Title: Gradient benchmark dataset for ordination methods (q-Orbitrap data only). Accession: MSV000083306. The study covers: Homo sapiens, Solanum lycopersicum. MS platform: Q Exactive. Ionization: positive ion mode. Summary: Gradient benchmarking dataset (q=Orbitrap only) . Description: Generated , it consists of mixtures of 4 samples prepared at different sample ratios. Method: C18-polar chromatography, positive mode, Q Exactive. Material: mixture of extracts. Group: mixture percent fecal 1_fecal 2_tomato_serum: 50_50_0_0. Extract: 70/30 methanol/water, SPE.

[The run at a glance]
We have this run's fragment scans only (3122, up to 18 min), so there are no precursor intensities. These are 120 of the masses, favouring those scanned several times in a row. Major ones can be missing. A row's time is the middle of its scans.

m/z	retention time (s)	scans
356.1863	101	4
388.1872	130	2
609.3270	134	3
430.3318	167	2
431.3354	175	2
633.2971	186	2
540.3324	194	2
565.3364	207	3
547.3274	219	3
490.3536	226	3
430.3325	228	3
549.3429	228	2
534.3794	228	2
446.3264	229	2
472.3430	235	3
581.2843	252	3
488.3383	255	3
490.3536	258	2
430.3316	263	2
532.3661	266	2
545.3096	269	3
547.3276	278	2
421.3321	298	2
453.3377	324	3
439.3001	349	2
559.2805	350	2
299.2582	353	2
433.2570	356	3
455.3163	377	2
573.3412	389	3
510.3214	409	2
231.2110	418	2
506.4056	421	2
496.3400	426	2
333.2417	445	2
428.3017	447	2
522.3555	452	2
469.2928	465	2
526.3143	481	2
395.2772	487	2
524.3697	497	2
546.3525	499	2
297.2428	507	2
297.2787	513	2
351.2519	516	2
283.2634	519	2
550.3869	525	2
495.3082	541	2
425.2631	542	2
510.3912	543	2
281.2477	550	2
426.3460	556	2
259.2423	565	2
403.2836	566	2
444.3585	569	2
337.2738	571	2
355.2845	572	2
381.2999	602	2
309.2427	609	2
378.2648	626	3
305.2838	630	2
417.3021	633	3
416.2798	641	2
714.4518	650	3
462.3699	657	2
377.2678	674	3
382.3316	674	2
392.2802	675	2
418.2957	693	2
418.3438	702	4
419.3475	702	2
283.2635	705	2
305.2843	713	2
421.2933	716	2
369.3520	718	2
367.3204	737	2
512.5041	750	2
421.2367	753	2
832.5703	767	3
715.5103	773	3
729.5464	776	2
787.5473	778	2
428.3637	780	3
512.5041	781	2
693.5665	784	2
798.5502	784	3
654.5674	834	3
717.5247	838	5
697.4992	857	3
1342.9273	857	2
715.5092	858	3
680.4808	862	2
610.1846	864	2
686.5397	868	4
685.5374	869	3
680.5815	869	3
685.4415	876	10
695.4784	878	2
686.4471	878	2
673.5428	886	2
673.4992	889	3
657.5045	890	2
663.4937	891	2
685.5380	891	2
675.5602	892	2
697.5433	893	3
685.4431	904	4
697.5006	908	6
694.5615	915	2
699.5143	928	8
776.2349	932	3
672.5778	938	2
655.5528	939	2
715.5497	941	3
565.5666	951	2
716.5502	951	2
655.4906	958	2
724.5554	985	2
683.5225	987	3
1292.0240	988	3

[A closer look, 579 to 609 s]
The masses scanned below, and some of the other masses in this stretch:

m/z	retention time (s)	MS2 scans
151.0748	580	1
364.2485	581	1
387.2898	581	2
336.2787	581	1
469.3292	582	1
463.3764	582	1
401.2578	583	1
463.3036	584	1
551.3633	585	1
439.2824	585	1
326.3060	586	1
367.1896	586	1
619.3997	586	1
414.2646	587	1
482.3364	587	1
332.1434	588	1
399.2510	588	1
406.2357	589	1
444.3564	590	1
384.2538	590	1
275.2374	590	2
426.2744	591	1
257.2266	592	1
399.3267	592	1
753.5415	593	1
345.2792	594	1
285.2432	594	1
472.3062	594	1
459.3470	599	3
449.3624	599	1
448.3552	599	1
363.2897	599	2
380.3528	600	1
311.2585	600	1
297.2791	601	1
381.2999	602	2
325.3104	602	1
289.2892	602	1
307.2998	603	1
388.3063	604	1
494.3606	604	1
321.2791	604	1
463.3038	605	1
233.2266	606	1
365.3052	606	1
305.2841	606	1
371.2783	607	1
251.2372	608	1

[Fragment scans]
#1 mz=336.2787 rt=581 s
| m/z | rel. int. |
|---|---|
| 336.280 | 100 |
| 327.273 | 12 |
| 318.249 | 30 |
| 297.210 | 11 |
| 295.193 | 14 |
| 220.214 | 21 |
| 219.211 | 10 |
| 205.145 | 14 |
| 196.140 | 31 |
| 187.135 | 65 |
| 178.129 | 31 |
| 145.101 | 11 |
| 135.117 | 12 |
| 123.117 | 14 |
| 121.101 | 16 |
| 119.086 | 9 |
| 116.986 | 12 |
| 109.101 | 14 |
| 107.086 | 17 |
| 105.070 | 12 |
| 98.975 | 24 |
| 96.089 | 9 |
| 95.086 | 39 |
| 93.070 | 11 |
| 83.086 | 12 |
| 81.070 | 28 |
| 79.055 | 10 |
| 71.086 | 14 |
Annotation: Fragments with one fitting formula: 123.117 C9H15+, 119.086 C9H11+, 109.101 C8H13+, 107.086 C8H11+, 105.070 C8H9+, 95.086 C7H11+, 93.070 C7H9+, 83.086 C6H11+, 81.070 C6H9+, 79.055 C6H7+, 71.086 C5H11+. Formula: undetermined. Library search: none.

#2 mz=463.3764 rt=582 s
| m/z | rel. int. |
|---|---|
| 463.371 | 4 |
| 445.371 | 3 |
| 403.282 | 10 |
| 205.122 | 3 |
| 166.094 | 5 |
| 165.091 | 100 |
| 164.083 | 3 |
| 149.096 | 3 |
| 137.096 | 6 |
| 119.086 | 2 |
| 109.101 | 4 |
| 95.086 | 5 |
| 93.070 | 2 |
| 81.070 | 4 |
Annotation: Ion C29H51O4+, likely [M+H]+ of C29H50O4; structure open.
Possible structures for C29H50O4 [M+H]+ (probability): 0.48 Cc1c(C)c2c(c(C)c1O)CCC(C)(CCCC(C)CCCC(C)(O)CCCC(C)(C)O)O2 | 0.04 Cc1c(C)c2c(c(C)c1O)CCC(C)(CCCC(C)CC(O)CC(C)CCCC(C)(C)O)O2 | 0.48 something else
Fragment ions: 165.091: C10H13O2+ | 137.096: C9H13O+ | 95.086: C7H11+ | 81.070: C6H9+

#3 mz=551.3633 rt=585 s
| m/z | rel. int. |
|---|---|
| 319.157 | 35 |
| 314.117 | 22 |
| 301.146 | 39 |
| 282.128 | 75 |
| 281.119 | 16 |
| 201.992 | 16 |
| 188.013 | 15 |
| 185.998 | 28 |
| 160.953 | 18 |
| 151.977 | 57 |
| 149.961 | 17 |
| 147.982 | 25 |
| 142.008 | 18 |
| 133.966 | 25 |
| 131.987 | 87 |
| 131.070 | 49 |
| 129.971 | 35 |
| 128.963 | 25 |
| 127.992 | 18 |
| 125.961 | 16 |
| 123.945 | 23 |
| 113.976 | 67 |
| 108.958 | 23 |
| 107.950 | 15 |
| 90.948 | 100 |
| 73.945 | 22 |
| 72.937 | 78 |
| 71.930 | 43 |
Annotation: Fragments with one fitting formula: 131.070 C6H11O3+. Formula: undetermined. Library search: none.

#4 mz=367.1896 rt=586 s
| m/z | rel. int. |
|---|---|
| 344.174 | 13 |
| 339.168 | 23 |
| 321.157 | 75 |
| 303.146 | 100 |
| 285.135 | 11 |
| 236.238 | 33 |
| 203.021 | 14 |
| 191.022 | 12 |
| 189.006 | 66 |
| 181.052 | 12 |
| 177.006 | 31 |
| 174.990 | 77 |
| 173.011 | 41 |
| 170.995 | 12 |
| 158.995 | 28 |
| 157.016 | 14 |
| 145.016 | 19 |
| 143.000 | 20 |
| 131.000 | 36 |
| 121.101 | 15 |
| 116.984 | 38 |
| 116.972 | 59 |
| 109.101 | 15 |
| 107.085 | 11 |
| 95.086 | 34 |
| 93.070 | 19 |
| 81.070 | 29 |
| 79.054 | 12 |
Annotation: Fragments with one fitting formula: 109.101 C8H13+, 107.085 C8H11+, 95.086 C7H11+, 93.070 C7H9+, 81.070 C6H9+, 79.054 C6H7+. Formula: undetermined. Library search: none.

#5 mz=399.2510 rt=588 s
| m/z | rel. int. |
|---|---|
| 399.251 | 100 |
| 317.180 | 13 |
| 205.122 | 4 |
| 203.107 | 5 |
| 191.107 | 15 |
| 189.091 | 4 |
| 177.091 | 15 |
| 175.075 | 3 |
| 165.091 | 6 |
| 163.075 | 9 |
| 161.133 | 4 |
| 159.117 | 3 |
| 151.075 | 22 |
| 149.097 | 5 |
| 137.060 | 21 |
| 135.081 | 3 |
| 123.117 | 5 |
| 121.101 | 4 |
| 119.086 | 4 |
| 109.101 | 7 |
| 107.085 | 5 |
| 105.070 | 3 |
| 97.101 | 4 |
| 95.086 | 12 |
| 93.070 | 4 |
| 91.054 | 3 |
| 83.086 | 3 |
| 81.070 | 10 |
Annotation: Candidate ion formulas, none certain: C18H40O7P+ 0.68; C23H36NaO4+ 0.09. Top candidate: [M+H]+ of C18H39O7P. If C18H40O7P+: peaks explained: 205.122 C13H17O2+, 203.107 C13H15O2+, 191.107 C12H15O2+, 189.091 C12H13O2+, 177.091 C11H13O2+, 175.075 C11H11O2+, 165.091 C10H13O2+, 163.075 C10H11O2+, 161.133 C12H17+, 159.117 C12H15+, 151.075 C9H11O2+, 149.097 C10H13O+, 137.060 C8H9O2+, 135.081 C9H11O+, 123.117 C9H15+, 119.086 C9H11+, 109.101 C8H13+, 107.085 C8H11+, 105.070 C8H9+, 97.101 C7H13+, 95.086 C7H11+, 93.070 C7H9+, 91.054 C7H7+, 83.086 C6H11+, 81.070 C6H9+. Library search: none.

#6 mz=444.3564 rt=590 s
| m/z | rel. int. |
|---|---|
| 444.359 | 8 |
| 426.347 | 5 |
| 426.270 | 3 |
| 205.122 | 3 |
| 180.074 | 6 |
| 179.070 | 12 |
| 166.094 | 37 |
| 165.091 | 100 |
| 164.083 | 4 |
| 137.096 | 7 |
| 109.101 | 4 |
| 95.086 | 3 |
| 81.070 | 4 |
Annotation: The ion is C29H47O3+. The selected precursor is its M+1 isotope peak.

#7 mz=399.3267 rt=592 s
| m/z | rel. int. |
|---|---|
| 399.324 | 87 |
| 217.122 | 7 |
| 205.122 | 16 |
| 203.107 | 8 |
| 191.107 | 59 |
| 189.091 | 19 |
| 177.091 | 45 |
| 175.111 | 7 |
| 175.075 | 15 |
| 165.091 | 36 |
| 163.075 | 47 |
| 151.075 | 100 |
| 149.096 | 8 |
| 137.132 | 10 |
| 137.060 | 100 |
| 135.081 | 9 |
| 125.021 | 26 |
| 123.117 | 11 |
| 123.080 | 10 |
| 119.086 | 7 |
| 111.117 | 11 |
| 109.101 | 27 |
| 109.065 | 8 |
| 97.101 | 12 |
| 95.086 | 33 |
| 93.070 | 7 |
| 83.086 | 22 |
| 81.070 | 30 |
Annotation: Ion C27H43O2+, likely [M+H]+ of C27H42O2; structure open.
Fragment ions: 399.324: precursor | 217.122: C14H17O2+ | 205.122: C13H17O2+ | 203.107: C13H15O2+ | 191.107: C12H15O2+ | 189.091: C12H13O2+ | 177.091: C11H13O2+ | 175.111: C12H15O+ | 175.075: C11H11O2+ | 165.091: C10H13O2+ | 163.075: C10H11O2+ | 151.075: C9H11O2+ | 149.096: C10H13O+ | 137.132: C10H17+ | 137.060: C8H9O2+ | 135.081: C9H11O+ | 123.117: C9H15+ | 123.080: C8H11O+ | 119.086: C9H11+ | 111.117: C8H15+ | 109.101: C8H13+ | 109.065: C7H9O+ | 97.101: C7H13+ | 95.086: C7H11+ | 93.070: C7H9+ | 83.086: C6H11+ | 81.070: C6H9+

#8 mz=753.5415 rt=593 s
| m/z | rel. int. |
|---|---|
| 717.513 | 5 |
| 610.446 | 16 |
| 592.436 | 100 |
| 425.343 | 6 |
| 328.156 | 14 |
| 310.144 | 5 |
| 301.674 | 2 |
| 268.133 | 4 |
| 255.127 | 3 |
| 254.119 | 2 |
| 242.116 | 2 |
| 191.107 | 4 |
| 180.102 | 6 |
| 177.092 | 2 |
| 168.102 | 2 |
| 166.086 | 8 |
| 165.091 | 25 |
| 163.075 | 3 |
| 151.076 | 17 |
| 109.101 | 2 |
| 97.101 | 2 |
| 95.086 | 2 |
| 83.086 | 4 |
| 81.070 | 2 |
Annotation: Fragments with one fitting formula: 165.091 C10H13O2+, 151.076 C9H11O2+. Formula: undetermined. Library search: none.

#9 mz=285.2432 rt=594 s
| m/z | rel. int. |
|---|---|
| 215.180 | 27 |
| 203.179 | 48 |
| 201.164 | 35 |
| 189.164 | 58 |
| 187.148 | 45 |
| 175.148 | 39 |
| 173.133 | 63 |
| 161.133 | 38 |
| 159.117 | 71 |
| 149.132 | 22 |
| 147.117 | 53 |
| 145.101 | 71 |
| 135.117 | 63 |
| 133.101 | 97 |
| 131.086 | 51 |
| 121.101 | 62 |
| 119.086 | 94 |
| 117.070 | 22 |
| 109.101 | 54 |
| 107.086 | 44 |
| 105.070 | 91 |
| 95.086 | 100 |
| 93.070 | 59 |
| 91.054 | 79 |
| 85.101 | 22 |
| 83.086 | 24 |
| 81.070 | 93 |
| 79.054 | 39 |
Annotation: Tentative composition C17H33O3+. This scan alone may not settle the call.
Fragment ions: 215.180: C16H23+ | 203.179: C15H23+ | 201.164: C15H21+ | 189.164: C14H21+ | 187.148: C14H19+ | 149.132: C11H17+ | 147.117: C11H15+ | 145.101: C11H13+ | 133.101: C10H13+ | 131.086: C10H11+ | 119.086: C9H11+ | 117.070: C9H9+ | 109.101: C8H13+ | 107.086: C8H11+ | 105.070: C8H9+ | 95.086: C7H11+ | 93.070: C7H9+ | 91.054: C7H7+ | 85.101: C6H13+ | 83.086: C6H11+ | 81.070: C6H9+ | 79.054: C6H7+

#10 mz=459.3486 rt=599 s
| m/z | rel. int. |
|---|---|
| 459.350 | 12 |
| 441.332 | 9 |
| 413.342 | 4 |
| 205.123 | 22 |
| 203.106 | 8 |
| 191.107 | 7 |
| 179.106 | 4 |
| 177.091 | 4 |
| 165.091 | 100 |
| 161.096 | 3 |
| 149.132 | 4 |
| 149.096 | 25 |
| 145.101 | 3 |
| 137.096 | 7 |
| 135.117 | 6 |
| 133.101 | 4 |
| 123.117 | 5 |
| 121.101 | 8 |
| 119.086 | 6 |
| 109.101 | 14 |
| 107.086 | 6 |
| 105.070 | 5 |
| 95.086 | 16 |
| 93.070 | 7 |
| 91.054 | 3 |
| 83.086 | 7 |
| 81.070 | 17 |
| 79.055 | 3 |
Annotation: Ion C29H47O4+, likely [M+H]+ of C29H46O4; structure open.
Possible structures for C29H46O4 [M+H]+ (probability): 0.14 CC(=CCCC(C)CCCC(C)CCCC1(C)CCc2c(C)c(O)c(C)c(C)c2O1)C(=O)O (in silico) | 0.10 Cc1c(C)c2c(c(C=O)c1O)CCC(C)(C(=O)CCC(C)CCCC(C)CCCC(C)C)O2 | 0.76 something else
Fragment ions: 459.350: precursor | 413.342: C28H45O2+ (CH2O2 lost) | 205.123: C13H17O2+ | 203.106: C13H15O2+ | 191.107: C12H15O2+ | 177.091: C11H13O2+ | 165.091: C10H13O2+ | 149.096: C10H13O+ | 137.096: C9H13O+ | 123.117: C9H15+ | 119.086: C9H11+ | 109.101: C8H13+ | 107.086: C8H11+ | 105.070: C8H9+ | 95.086: C7H11+ | 93.070: C7H9+ | 83.086: C6H11+ | 81.070: C6H9+

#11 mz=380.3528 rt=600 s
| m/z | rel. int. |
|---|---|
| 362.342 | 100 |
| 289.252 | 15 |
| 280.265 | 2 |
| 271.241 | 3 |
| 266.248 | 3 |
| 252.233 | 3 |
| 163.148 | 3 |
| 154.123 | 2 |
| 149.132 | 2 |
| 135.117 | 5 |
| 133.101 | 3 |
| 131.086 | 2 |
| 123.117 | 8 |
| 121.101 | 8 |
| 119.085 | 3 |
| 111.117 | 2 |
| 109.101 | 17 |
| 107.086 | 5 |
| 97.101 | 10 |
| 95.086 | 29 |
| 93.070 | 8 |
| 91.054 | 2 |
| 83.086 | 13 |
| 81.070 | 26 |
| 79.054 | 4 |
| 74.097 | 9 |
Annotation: Tentatively the lipid FA 20:2;O amide of isobutylamine (C24H45NO2, [M+H]+).
Fragment ions: 362.342: C24H44NO+ (H2O lost) | 123.117: C9H15+ | 109.101: C8H13+ | 107.086: C8H11+ | 97.101: C7H13+ | 95.086: C7H11+ | 93.070: C7H9+ | 83.086: C6H11+ | 81.070: C6H9+ | 79.054: C6H7+ | 74.097: C4H12N+

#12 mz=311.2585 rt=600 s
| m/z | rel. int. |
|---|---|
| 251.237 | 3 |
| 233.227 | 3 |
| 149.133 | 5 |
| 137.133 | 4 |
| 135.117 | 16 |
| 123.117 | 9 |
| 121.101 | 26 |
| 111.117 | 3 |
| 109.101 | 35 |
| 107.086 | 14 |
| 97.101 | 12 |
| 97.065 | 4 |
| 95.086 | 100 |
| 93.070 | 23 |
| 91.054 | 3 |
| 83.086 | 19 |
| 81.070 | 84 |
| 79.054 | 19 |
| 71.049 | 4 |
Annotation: Tentatively the lipid MG 16:1 (C19H36O4, [M+H-H2O]+).
Fragment ions: 149.133: C11H17+ | 123.117: C9H15+ | 109.101: C8H13+ | 107.086: C8H11+ | 97.101: C7H13+ | 97.065: C6H9O+ | 95.086: C7H11+ | 93.070: C7H9+ | 83.086: C6H11+ | 81.070: C6H9+ | 79.054: C6H7+

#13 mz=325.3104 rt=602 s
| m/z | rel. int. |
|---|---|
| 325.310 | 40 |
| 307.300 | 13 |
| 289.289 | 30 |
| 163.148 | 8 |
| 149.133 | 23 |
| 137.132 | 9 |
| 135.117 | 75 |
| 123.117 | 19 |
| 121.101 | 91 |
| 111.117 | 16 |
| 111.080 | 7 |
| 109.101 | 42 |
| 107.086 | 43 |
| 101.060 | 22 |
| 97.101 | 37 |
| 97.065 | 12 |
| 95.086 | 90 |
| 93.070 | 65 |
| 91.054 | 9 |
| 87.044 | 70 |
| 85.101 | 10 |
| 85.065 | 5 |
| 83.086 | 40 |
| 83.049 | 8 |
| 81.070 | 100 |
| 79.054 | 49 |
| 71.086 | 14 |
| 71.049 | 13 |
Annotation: Tentatively the lipid FA 21:1 (C21H40O2, [M+H]+).
Fragment ions: 325.310: precursor | 307.300: C21H39O+ (H2O lost) | 289.289: C21H37+ (2 H2O lost) | 163.148: C12H19+ | 149.133: C11H17+ | 137.132: C10H17+ | 123.117: C9H15+ | 111.117: C8H15+ | 111.080: C7H11O+ | 109.101: C8H13+ | 107.086: C8H11+ | 101.060: C5H9O2+ | 97.101: C7H13+ | 97.065: C6H9O+ | 95.086: C7H11+ | 93.070: C7H9+ | 91.054: C7H7+ | 87.044: C4H7O2+ | 85.101: C6H13+ | 85.065: C5H9O+ | 83.086: C6H11+ | 83.049: C5H7O+ | 81.070: C6H9+ | 79.054: C6H7+ | 71.086: C5H11+ | 71.049: C4H7O+

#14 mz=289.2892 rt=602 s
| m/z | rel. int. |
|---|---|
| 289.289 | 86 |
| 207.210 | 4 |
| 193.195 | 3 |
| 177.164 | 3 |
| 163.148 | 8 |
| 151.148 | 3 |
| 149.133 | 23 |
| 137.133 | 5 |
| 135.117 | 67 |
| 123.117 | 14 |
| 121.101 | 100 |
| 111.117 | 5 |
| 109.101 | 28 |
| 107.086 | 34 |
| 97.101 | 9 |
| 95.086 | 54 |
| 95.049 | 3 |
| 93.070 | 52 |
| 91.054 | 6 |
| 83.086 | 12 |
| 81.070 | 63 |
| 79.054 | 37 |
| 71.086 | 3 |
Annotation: Appears at about the same time as scan 13, and together they fit one molecule, C21H40O2, as [M+H]+ there and [M+H-2H2O]+ here. So this ion is probably C21H37+.
Fragment ions: 289.289: precursor | 207.210: C15H27+ (C6H10 lost) | 163.148: C12H19+ | 149.133: C11H17+ | 137.133: C10H17+ | 123.117: C9H15+ | 111.117: C8H15+ | 109.101: C8H13+ | 107.086: C8H11+ | 97.101: C7H13+ | 95.086: C7H11+ | 93.070: C7H9+ | 91.054: C7H7+ | 83.086: C6H11+ | 81.070: C6H9+ | 79.054: C6H7+

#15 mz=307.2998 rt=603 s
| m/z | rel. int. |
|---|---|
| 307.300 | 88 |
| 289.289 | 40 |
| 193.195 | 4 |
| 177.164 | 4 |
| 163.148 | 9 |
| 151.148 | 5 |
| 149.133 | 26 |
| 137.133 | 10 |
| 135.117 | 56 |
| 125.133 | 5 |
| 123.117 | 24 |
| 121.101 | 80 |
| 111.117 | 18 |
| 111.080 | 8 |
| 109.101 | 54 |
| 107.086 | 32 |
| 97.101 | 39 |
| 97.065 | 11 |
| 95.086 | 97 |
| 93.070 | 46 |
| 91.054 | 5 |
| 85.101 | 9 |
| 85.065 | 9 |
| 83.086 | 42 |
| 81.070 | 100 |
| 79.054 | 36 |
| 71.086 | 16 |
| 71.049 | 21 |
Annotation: Appears at about the same time as scan 13, and together they fit one molecule, C21H40O2, as [M+H]+ there and [M+H-H2O]+ here. So this ion is probably C21H39O+.
Fragment ions: 307.300: precursor | 289.289: C21H37+ (H2O lost) | 193.195: C14H25+ | 177.164: C13H21+ | 163.148: C12H19+ | 151.148: C11H19+ | 149.133: C11H17+ | 137.133: C10H17+ | 125.133: C9H17+ | 123.117: C9H15+ | 111.117: C8H15+ | 111.080: C7H11O+ | 109.101: C8H13+ | 107.086: C8H11+ | 97.101: C7H13+ | 97.065: C6H9O+ | 95.086: C7H11+ | 93.070: C7H9+ | 85.101: C6H13+ | 85.065: C5H9O+ | 83.086: C6H11+ | 81.070: C6H9+ | 79.054: C6H7+ | 71.086: C5H11+ | 71.049: C4H7O+

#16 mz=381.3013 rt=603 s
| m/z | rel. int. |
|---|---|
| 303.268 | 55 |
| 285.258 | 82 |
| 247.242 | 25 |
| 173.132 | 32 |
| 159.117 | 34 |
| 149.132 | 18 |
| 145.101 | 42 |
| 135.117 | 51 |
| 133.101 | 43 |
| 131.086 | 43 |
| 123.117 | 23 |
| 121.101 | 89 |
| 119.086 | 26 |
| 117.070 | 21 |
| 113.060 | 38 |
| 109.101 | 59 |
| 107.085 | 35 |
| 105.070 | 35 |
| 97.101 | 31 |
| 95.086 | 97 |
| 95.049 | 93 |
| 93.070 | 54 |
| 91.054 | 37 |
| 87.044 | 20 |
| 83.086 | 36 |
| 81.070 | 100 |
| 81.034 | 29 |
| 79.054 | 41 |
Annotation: Ion C23H41O4+, likely [M+H]+ of C23H40O4; structure open.
Fragment ions: 303.268: C21H35O+ (C2H6O3 lost) | 285.258: C21H33+ | 247.242: C18H31+ | 173.132: C13H17+ | 159.117: C12H15+ | 149.132: C11H17+ | 145.101: C11H13+ | 133.101: C10H13+ | 131.086: C10H11+ | 123.117: C9H15+ | 119.086: C9H11+ | 117.070: C9H9+ | 113.060: C6H9O2+ | 109.101: C8H13+ | 107.085: C8H11+ | 105.070: C8H9+ | 97.101: C7H13+ | 95.086: C7H11+ | 95.049: C6H7O+ | 93.070: C7H9+ | 91.054: C7H7+ | 87.044: C4H7O2+ | 83.086: C6H11+ | 81.070: C6H9+ | 81.034: C5H5O+ | 79.054: C6H7+

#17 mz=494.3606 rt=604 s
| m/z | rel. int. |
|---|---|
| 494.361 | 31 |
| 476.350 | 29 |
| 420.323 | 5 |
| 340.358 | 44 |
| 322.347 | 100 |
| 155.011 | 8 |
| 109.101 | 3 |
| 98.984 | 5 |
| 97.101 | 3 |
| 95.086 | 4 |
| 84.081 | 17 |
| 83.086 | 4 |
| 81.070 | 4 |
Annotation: C25H52NO6P, [M+H]+: LPE O-20:1 or an isomer (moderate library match).
Fragment ions: 494.361: precursor | 340.358: C22H46NO+ | 322.347: C22H44N+ | 155.011: C3H8O5P+ | 84.081: C5H10N+

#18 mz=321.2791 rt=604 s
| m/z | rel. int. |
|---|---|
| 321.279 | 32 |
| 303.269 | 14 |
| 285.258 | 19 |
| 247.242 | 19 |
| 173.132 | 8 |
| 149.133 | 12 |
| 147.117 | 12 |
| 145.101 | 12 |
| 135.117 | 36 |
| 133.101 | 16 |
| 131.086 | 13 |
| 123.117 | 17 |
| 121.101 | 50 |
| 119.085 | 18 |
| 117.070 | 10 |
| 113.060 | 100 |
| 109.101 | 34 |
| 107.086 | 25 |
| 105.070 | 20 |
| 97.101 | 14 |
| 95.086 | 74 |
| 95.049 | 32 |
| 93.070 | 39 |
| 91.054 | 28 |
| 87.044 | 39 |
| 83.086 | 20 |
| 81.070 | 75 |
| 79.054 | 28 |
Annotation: The ion is C21H37O2+.
Fragment ions: 321.279: precursor | 303.269: C21H35O+ (H2O lost) | 285.258: C21H33+ (2 H2O lost) | 247.242: C18H31+ (C3H6O2 lost) | 173.132: C13H17+ | 149.133: C11H17+ | 147.117: C11H15+ | 145.101: C11H13+ | 133.101: C10H13+ | 131.086: C10H11+ | 123.117: C9H15+ | 119.085: C9H11+ | 117.070: C9H9+ | 113.060: C6H9O2+ | 109.101: C8H13+ | 107.086: C8H11+ | 105.070: C8H9+ | 97.101: C7H13+ | 95.086: C7H11+ | 95.049: C6H7O+ | 93.070: C7H9+ | 91.054: C7H7+ | 87.044: C4H7O2+ | 83.086: C6H11+ | 81.070: C6H9+ | 79.054: C6H7+

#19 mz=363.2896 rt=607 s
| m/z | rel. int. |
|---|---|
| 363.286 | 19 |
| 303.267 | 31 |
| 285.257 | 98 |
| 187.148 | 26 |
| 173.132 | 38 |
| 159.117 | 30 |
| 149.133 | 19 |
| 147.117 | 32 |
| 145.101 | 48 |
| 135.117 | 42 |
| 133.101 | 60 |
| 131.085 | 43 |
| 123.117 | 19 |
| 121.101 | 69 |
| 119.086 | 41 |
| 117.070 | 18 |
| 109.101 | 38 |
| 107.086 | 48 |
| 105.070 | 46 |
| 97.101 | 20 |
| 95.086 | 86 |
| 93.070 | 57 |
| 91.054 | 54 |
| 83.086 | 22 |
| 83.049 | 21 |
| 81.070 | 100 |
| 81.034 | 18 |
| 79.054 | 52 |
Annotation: The ion is C23H39O3+.
Fragment ions: 363.286: precursor | 285.257: C21H33+ (C2H6O3 lost) | 187.148: C14H19+ | 173.132: C13H17+ | 159.117: C12H15+ | 149.133: C11H17+ | 147.117: C11H15+ | 145.101: C11H13+ | 133.101: C10H13+ | 131.085: C10H11+ | 123.117: C9H15+ | 119.086: C9H11+ | 117.070: C9H9+ | 109.101: C8H13+ | 107.086: C8H11+ | 105.070: C8H9+ | 97.101: C7H13+ | 95.086: C7H11+ | 93.070: C7H9+ | 91.054: C7H7+ | 83.086: C6H11+ | 83.049: C5H7O+ | 81.070: C6H9+ | 81.034: C5H5O+ | 79.054: C6H7+

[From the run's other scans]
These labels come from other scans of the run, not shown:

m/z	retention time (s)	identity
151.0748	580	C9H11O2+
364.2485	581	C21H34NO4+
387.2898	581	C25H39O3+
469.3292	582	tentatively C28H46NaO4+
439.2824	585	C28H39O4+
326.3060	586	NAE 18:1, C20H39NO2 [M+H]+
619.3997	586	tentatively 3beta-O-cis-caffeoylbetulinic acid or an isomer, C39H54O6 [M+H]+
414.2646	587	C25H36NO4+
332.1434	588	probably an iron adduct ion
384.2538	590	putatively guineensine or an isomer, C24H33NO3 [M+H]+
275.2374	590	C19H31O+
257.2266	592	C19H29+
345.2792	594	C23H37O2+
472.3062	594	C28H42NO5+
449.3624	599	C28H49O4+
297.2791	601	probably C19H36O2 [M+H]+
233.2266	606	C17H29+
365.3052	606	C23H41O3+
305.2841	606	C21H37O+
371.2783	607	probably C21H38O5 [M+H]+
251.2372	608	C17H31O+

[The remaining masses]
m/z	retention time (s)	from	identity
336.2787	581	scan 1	unlabelled
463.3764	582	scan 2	probably C29H50O4 [M+H]+
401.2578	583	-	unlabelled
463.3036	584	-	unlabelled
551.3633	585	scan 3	unlabelled
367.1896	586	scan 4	unlabelled
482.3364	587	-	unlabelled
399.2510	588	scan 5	unlabelled
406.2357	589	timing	probably [M+Na]+ of the molecule that gives 384.2538 (putatively guineensine or an isomer)
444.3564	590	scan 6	perhaps an isotope peak of C29H47O3+
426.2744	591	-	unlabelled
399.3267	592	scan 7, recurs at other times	probably C27H42O2 [M+H]+ (perhaps background, or a peak's tail)
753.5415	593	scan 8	unlabelled
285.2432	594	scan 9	tentatively C17H33O3+
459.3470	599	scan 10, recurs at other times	probably C29H46O4 [M+H]+ (perhaps background, or a peak's tail)
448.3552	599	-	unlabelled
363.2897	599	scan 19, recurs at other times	C23H39O3+ (perhaps background, or a peak's tail)
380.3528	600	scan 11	tentatively FA 20:2;O amide of isobutylamine, C24H45NO2 [M+H]+
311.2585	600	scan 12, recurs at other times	tentatively MG 16:1, C19H36O4 [M+H-H2O]+ (perhaps background, or a peak's tail)
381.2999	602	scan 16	probably C23H40O4 [M+H]+
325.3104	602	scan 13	tentatively FA 21:1, C21H40O2 [M+H]+
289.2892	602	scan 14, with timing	probably [M+H-2H2O]+ of the molecule that gives 325.3104 (tentatively FA 21:1)
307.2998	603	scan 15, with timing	probably [M+H-H2O]+ of the molecule that gives 325.3104 (tentatively FA 21:1)
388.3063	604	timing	probably [M+NH4]+ of the molecule that gives 371.2783 (C21H38O5)
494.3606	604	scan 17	tentatively LPE O-20:1 or an isomer, C25H52NO6P [M+H]+
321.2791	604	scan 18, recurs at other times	C21H37O2+ (perhaps background, or a peak's tail)
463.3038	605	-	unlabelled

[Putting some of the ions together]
- At 590 s, 2 masses probably come from one molecule, putatively guineensine or an isomer (C24H33NO3): 384.2538 [M+H]+ and 406.2357 [M+Na]+.
- At 602 s, 3 masses probably come from one molecule, tentatively FA 21:1 (C21H40O2): 325.3104 [M+H]+, 307.2998 [M+H-H2O]+ and 289.2892 [M+H-2H2O]+.
- At 607 s, 2 masses probably come from one molecule, C21H38O5: 371.2783 [M+H]+ and 388.3063 [M+NH4]+.